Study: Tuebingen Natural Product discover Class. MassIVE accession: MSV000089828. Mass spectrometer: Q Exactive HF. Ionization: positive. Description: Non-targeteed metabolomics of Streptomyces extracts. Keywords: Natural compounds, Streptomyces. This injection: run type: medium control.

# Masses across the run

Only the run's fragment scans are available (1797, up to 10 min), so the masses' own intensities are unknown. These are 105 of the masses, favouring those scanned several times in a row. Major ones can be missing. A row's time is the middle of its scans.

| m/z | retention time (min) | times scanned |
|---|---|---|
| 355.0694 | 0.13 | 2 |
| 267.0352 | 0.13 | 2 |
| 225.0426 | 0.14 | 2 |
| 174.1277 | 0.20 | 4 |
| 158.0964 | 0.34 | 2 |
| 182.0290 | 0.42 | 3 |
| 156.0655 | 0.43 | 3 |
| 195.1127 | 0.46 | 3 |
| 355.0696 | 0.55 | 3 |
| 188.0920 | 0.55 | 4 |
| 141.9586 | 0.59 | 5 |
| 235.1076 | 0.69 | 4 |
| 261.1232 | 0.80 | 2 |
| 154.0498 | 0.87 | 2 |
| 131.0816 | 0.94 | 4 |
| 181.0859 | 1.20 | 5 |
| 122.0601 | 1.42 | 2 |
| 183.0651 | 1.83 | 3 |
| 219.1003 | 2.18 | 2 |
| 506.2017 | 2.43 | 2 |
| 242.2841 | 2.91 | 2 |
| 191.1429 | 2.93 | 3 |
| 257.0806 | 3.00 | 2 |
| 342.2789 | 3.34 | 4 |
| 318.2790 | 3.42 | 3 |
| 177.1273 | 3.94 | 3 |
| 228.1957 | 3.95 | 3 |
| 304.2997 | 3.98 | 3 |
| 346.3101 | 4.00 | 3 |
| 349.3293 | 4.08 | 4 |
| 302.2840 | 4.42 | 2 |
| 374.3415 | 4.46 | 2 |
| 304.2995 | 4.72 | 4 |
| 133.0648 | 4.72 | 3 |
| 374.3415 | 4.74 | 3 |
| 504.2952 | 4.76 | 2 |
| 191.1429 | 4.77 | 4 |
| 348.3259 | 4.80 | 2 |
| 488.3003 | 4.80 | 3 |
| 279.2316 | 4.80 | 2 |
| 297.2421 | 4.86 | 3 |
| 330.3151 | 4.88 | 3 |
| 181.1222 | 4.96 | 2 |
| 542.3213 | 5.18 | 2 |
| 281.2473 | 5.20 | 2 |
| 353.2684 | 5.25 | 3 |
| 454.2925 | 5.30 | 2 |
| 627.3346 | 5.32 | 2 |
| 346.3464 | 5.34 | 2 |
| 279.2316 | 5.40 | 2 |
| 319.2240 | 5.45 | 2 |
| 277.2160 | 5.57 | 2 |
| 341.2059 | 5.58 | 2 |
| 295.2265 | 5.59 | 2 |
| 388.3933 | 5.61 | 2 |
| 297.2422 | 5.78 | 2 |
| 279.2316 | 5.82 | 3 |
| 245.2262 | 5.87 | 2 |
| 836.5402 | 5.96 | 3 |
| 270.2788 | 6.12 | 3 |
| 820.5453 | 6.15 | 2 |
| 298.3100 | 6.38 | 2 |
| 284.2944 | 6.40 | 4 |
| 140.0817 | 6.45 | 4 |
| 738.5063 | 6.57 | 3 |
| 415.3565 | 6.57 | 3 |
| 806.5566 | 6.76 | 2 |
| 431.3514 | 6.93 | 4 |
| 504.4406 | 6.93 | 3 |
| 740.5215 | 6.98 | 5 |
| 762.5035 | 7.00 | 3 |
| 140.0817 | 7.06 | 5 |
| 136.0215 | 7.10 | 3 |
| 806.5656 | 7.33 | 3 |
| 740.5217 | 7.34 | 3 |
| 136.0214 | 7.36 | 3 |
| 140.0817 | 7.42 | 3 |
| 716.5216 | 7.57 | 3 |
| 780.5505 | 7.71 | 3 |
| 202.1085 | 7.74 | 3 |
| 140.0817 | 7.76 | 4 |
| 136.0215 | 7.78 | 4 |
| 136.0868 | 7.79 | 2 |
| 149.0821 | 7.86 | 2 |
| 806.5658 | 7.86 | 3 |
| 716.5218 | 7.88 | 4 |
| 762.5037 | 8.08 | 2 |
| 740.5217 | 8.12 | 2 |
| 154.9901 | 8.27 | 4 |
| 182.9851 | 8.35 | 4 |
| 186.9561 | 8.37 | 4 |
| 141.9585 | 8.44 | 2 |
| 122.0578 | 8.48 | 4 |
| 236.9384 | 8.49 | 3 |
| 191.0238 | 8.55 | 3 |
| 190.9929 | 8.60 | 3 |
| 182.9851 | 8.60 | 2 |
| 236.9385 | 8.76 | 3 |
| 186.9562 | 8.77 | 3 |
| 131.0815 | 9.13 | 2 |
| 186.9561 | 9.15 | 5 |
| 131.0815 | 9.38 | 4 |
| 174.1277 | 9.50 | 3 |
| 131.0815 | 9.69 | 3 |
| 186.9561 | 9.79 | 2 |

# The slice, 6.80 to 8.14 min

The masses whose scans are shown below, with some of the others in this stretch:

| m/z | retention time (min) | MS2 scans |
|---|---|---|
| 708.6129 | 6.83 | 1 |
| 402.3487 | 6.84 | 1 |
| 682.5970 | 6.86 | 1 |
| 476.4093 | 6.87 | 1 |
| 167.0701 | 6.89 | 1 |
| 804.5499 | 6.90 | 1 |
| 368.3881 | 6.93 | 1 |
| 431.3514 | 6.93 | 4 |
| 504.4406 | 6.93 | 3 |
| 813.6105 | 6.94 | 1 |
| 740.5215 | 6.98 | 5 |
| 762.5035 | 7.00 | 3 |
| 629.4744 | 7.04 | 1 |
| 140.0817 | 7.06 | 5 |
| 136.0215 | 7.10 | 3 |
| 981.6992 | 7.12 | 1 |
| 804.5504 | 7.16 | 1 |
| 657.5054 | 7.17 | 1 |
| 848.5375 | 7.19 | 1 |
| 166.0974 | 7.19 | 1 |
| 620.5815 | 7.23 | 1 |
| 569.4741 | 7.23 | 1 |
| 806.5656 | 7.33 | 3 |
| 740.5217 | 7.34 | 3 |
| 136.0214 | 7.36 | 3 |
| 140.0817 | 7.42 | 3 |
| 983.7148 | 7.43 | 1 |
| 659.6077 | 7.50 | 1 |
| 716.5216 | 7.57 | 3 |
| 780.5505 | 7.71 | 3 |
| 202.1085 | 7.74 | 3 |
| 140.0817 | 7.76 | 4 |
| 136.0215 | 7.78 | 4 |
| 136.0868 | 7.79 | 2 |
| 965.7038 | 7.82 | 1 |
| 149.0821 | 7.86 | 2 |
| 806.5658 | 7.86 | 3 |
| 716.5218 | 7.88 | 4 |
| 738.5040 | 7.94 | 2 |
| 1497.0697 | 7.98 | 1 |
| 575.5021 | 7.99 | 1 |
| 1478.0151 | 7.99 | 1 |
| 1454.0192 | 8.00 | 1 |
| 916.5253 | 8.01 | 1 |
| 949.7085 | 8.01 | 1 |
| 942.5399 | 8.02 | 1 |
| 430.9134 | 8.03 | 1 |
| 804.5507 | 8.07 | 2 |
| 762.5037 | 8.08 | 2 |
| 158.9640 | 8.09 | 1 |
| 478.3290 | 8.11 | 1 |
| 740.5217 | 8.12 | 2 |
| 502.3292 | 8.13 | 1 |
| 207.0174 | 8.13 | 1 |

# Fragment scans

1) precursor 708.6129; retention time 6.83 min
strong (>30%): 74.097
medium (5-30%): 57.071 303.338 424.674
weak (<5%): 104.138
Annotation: Ion formula probably C43H82NO6+.
Fragment ions:
57.071: C4H9+

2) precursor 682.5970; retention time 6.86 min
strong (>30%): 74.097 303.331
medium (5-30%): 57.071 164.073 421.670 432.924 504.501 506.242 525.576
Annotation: Ion formula probably C41H80NO6+.
Fragment ions:
57.071: C4H9+
74.097: C4H12N+

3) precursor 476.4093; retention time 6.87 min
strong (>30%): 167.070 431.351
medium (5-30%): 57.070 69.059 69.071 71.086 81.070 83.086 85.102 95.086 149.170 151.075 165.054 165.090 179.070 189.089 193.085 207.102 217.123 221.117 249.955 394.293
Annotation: Low-mass fragments fit 95.086 C7H11+, 85.102 C6H13+, 83.086 C6H11+, 81.070 C6H9+, 71.086 C5H11+, 57.070 C4H9+. Formula: undetermined. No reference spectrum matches.

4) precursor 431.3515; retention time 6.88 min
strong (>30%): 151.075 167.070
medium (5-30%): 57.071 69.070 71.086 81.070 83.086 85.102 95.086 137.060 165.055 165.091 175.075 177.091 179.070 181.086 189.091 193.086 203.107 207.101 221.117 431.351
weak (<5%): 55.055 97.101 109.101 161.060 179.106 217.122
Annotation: Composition C28H47O3+; not identified further.
Fragment ions:
55.055: C4H7+
57.071: C4H9+
69.070: C5H9+
71.086: C5H11+
81.070: C6H9+
83.086: C6H11+
85.102: C6H13+
95.086: C7H11+
97.101: C7H13+
109.101: C8H13+
137.060: C8H9O2+
151.075: C9H11O2+
161.060: C10H9O2+
165.055: C9H9O3+
165.091: C10H13O2+
167.070: C9H11O3+
175.075: C11H11O2+
177.091: C11H13O2+
179.070: C10H11O3+
179.106: C11H15O2+
181.086: C10H13O3+
189.091: C12H13O2+
193.086: C11H13O3+
203.107: C13H15O2+
207.101: C12H15O3+
217.122: C14H17O2+
221.117: C13H17O3+
431.351: C28H47O3+ precursor

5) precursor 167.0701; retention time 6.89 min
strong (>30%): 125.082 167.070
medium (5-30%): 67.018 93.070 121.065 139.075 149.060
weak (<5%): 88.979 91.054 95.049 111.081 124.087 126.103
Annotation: Composition C9H11O3+; not identified further.
Fragment ions:
67.018: C4H3O+ (loss of C5H8O2)
91.054: C7H7+ (loss of C2H4O3)
93.070: C7H9+ (loss of C2H2O3)
121.065: C8H9O+ (loss of CH2O2)
139.075: C8H11O2+ (loss of CO)
149.060: C9H9O2+ (loss of H2O)
167.070: C9H11O3+ precursor
Structure candidates for C9H10O3 [M+H]+, most likely first:
CC1=C(C)C(O)=C(C)C(=O)C1=O (7%)
5-(hydroxymethyl)-2,3-dimethylcyclohexa-2,5-diene-1,4-dione, CC1=C(C)C(=O)C(CO)=CC1=O (3%)
not listed (90%)

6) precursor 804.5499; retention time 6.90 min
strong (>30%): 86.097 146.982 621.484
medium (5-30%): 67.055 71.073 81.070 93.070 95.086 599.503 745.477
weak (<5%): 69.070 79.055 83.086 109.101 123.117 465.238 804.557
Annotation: C44H80NNaO8P+; most likely C44H80NO8P as [M+Na]+. No structure assigned.
Fragment ions:
67.055: C5H7+
79.055: C6H7+
81.070: C6H9+
86.097: C5H12N+
93.070: C7H9+
95.086: C7H11+
109.101: C8H13+
146.982: C2H5NaO4P+
804.557: C44H80NNaO8P+ precursor

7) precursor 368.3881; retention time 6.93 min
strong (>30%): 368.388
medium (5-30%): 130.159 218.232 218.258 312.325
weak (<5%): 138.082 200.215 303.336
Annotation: Ion formula probably C24H50NO+.

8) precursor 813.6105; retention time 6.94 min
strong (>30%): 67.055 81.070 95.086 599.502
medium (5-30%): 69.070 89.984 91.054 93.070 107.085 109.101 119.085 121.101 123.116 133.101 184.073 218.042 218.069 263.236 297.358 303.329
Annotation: Low-mass fragments fit 121.101 C9H13+, 109.101 C8H13+, 107.085 C8H11+, 95.086 C7H11+, 93.070 C7H9+, 91.054 C7H7+, 81.070 C6H9+, 69.070 C5H9+, 67.055 C5H7+. Formula: undetermined. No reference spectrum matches.

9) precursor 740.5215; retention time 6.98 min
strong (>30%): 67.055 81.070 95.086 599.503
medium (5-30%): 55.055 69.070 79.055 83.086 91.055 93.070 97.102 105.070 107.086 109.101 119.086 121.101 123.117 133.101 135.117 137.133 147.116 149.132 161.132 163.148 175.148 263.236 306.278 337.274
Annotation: Lipid: PE 36:4 (C41H74NO8P, [M+H]+).
Fragment ions:
55.055: C4H7+
67.055: C5H7+
69.070: C5H9+
79.055: C6H7+
81.070: C6H9+
83.086: C6H11+
91.055: C7H7+
93.070: C7H9+
95.086: C7H11+
97.102: C7H13+
105.070: C8H9+
107.086: C8H11+
109.101: C8H13+
119.086: C9H11+
121.101: C9H13+
123.117: C9H15+
133.101: C10H13+
135.117: C10H15+
137.133: C10H17+
147.116: C11H15+
149.132: C11H17+
161.132: C12H17+
163.148: C12H19+
175.148: C13H19+
337.274: C21H37O3+

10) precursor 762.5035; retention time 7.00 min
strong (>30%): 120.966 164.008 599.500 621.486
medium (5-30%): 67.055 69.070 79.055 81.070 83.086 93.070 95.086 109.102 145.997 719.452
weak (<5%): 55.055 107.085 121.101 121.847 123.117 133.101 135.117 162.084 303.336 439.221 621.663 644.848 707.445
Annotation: Appears at about the same time as scan 9, and the two masses fit one molecule, C41H74NO8P, as [M+H]+ there and [M+Na]+ here. The ion is then C41H74NNaO8P+.
Fragment ions:
55.055: C4H7+
67.055: C5H7+
69.070: C5H9+
79.055: C6H7+
81.070: C6H9+
83.086: C6H11+
93.070: C7H9+
95.086: C7H11+
109.102: C8H13+
121.101: C9H13+
123.117: C9H15+
135.117: C10H15+
164.008: C2H8NNaO4P+
621.486: C39H66NaO4+ (loss of C2H8NO4P)
719.452: C38H67NNaO8P+•

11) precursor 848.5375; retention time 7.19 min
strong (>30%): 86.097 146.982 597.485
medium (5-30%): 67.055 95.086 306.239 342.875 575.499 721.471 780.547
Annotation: Low-mass fragments fit 95.086 C7H11+, 86.097 C5H12N+. Possible markers: 86.097 (leucine or isoleucine immonium). Formula: undetermined. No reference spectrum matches.

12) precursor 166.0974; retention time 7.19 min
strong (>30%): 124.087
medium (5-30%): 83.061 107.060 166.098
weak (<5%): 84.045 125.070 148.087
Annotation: C8H12N3O+; most likely C8H11N3O as [M+H]+. No structure assigned.
Fragment ions:
83.061: C4H7N2+ (loss of C4H5NO)
107.060: C6H7N2+ (loss of C2H5NO)
124.087: C6H10N3+ (loss of C2H2O)
125.070: C6H9N2O+ (loss of C2H3N)
166.098: C8H12N3O+ precursor
Structure candidates for C8H11N3O [M+H]+, most likely first:
N-(4,6-dimethylpyrimidin-2-yl)acetamide, CC(=O)Nc1nc(C)cc(C)n1 (5%)
N-(2,5-dimethylpyrimidin-4-yl)acetamide, CC(=O)Nc1nc(C)ncc1C (in silico) (5%)
not listed (90%)

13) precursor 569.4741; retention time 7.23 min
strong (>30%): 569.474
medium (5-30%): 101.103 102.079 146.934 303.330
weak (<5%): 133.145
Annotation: Composition C32H66NaO6+; not identified further. Another ion of the same compound would help confirm this.

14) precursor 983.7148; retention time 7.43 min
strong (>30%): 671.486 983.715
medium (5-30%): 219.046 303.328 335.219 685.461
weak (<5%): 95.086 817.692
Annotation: Ion formula probably C57H100NaO11+.
Fragment ions:
95.086: C7H11+
335.219: C18H32NaO4+
671.486: C39H68NaO7+
983.715: C57H100NaO11+ precursor

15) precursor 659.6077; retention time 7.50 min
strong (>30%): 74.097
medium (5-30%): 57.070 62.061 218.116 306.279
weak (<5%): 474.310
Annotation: Low-mass fragments fit 74.097 C4H12N+, 62.061 C2H8NO+. Ranked ion formulas (unconfirmed): C42H79N2O3+ 0.44. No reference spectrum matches.

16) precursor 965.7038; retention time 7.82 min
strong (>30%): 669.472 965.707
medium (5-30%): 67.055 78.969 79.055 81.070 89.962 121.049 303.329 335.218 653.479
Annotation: Low-mass fragments fit 81.070 C6H9+, 79.055 C6H7+. Formula: undetermined. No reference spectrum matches.

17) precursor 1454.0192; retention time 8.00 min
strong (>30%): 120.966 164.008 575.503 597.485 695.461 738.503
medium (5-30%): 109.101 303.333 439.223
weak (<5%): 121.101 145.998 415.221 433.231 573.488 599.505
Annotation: Composition C78H148N2NaO16P2+; not identified further. Another ion of the same compound would help confirm this. Some main peaks are unassigned, so the spectrum may be mixed.

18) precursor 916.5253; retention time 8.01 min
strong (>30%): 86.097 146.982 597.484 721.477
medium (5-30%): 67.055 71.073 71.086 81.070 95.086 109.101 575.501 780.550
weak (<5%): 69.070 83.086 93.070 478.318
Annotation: Low-mass fragments fit 109.101 C8H13+, 95.086 C7H11+, 86.097 C5H12N+, 81.070 C6H9+, 71.086 C5H11+, 67.055 C5H7+. Possible markers: 86.097 (leucine or isoleucine immonium). Formula: undetermined. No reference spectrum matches.

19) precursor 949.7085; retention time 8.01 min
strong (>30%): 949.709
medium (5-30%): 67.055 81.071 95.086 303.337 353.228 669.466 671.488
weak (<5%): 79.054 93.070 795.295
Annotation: Low-mass fragments fit 95.086 C7H11+, 93.070 C7H9+, 79.054 C6H7+, 67.055 C5H7+. Formula: undetermined. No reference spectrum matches.

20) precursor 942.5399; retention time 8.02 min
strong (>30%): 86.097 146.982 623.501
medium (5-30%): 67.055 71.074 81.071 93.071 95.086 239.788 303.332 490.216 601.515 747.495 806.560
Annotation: Low-mass fragments fit 95.086 C7H11+, 86.097 C5H12N+, 67.055 C5H7+. Possible markers: 86.097 (leucine or isoleucine immonium). Formula: undetermined. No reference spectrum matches.

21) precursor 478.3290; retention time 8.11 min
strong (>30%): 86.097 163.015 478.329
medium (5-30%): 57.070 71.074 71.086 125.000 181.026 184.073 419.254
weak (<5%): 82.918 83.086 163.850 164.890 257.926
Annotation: Likely the lipid LPC 16:0 (C24H50NO7P, [M+H-H2O]+).
Fragment ions:
57.070: C4H9+
71.086: C5H11+
86.097: C5H12N+
125.000: C2H6O4P+
163.015: C5H8O4P+
181.026: C5H10O5P+
478.329: C24H49NO6P+ precursor

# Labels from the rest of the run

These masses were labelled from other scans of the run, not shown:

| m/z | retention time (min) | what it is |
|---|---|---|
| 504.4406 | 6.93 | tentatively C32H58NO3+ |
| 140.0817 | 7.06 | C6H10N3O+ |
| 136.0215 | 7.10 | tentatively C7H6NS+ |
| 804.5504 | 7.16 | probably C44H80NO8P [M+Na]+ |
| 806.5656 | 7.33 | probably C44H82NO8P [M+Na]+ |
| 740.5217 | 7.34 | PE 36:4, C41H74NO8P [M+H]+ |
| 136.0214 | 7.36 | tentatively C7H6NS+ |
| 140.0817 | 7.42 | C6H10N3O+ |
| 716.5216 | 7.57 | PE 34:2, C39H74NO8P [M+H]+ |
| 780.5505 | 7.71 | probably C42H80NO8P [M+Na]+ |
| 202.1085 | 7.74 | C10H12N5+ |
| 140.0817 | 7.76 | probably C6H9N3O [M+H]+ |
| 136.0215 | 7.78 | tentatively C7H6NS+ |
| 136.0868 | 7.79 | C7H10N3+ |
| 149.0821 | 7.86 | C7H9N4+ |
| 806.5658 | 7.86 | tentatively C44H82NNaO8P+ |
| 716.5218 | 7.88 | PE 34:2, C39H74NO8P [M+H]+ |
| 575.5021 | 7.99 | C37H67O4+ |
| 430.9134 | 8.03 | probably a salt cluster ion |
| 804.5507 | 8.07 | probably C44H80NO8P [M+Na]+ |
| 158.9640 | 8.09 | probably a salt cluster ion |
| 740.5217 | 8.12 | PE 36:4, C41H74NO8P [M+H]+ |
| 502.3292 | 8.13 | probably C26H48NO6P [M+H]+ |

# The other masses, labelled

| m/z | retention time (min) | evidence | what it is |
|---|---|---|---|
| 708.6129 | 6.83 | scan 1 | tentatively C43H82NO6+ |
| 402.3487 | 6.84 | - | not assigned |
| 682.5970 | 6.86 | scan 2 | tentatively C41H80NO6+ |
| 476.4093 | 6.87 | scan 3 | not assigned |
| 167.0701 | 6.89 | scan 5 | C9H11O3+ |
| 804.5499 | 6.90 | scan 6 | probably C44H80NO8P [M+Na]+ |
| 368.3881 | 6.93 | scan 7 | tentatively C24H50NO+ |
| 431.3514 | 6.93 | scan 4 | C28H47O3+ |
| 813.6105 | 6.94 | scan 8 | not assigned |
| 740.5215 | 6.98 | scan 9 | PE 36:4, C41H74NO8P [M+H]+ |
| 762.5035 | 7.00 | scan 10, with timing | probably [M+Na]+ of the molecule that gives 740.5215 (PE 36:4) |
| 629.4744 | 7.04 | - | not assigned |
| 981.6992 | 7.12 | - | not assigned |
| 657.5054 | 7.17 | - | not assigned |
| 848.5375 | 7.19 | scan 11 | not assigned |
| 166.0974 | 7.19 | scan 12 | probably C8H11N3O [M+H]+ |
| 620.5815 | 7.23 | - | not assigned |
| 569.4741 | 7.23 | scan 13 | probably C32H66NaO6+ |
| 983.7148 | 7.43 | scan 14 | tentatively C57H100NaO11+ |
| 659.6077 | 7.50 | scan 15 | not assigned |
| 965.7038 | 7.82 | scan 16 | not assigned |
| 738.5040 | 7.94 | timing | probably [M+Na]+ of the molecule that gives 716.5218 (PE 34:2) |
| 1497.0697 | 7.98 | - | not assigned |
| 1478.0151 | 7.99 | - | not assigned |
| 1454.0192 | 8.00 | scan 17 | probably C78H148N2NaO16P2+ (the spectrum may be mixed) |
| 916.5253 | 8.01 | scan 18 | not assigned |
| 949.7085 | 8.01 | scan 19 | not assigned |
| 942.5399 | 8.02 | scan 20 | not assigned |
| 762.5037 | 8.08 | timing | probably [M+Na]+ of the molecule that gives 740.5217 (PE 36:4) |
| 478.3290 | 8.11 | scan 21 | likely LPC 16:0, C24H50NO7P [M+H-H2O]+ |
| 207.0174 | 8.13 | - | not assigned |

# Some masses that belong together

- At 6.98 min, 2 masses probably come from one molecule, PE 36:4 (C41H74NO8P): 740.5215 [M+H]+ and 762.5035 [M+Na]+.
- At 7.88 min, 2 masses probably come from one molecule, PE 34:2 (C39H74NO8P): 716.5218 [M+H]+ and 738.5040 [M+Na]+.
- At 8.12 min, 2 masses probably come from one molecule, PE 36:4 (C41H74NO8P): 740.5217 [M+H]+ and 762.5037 [M+Na]+.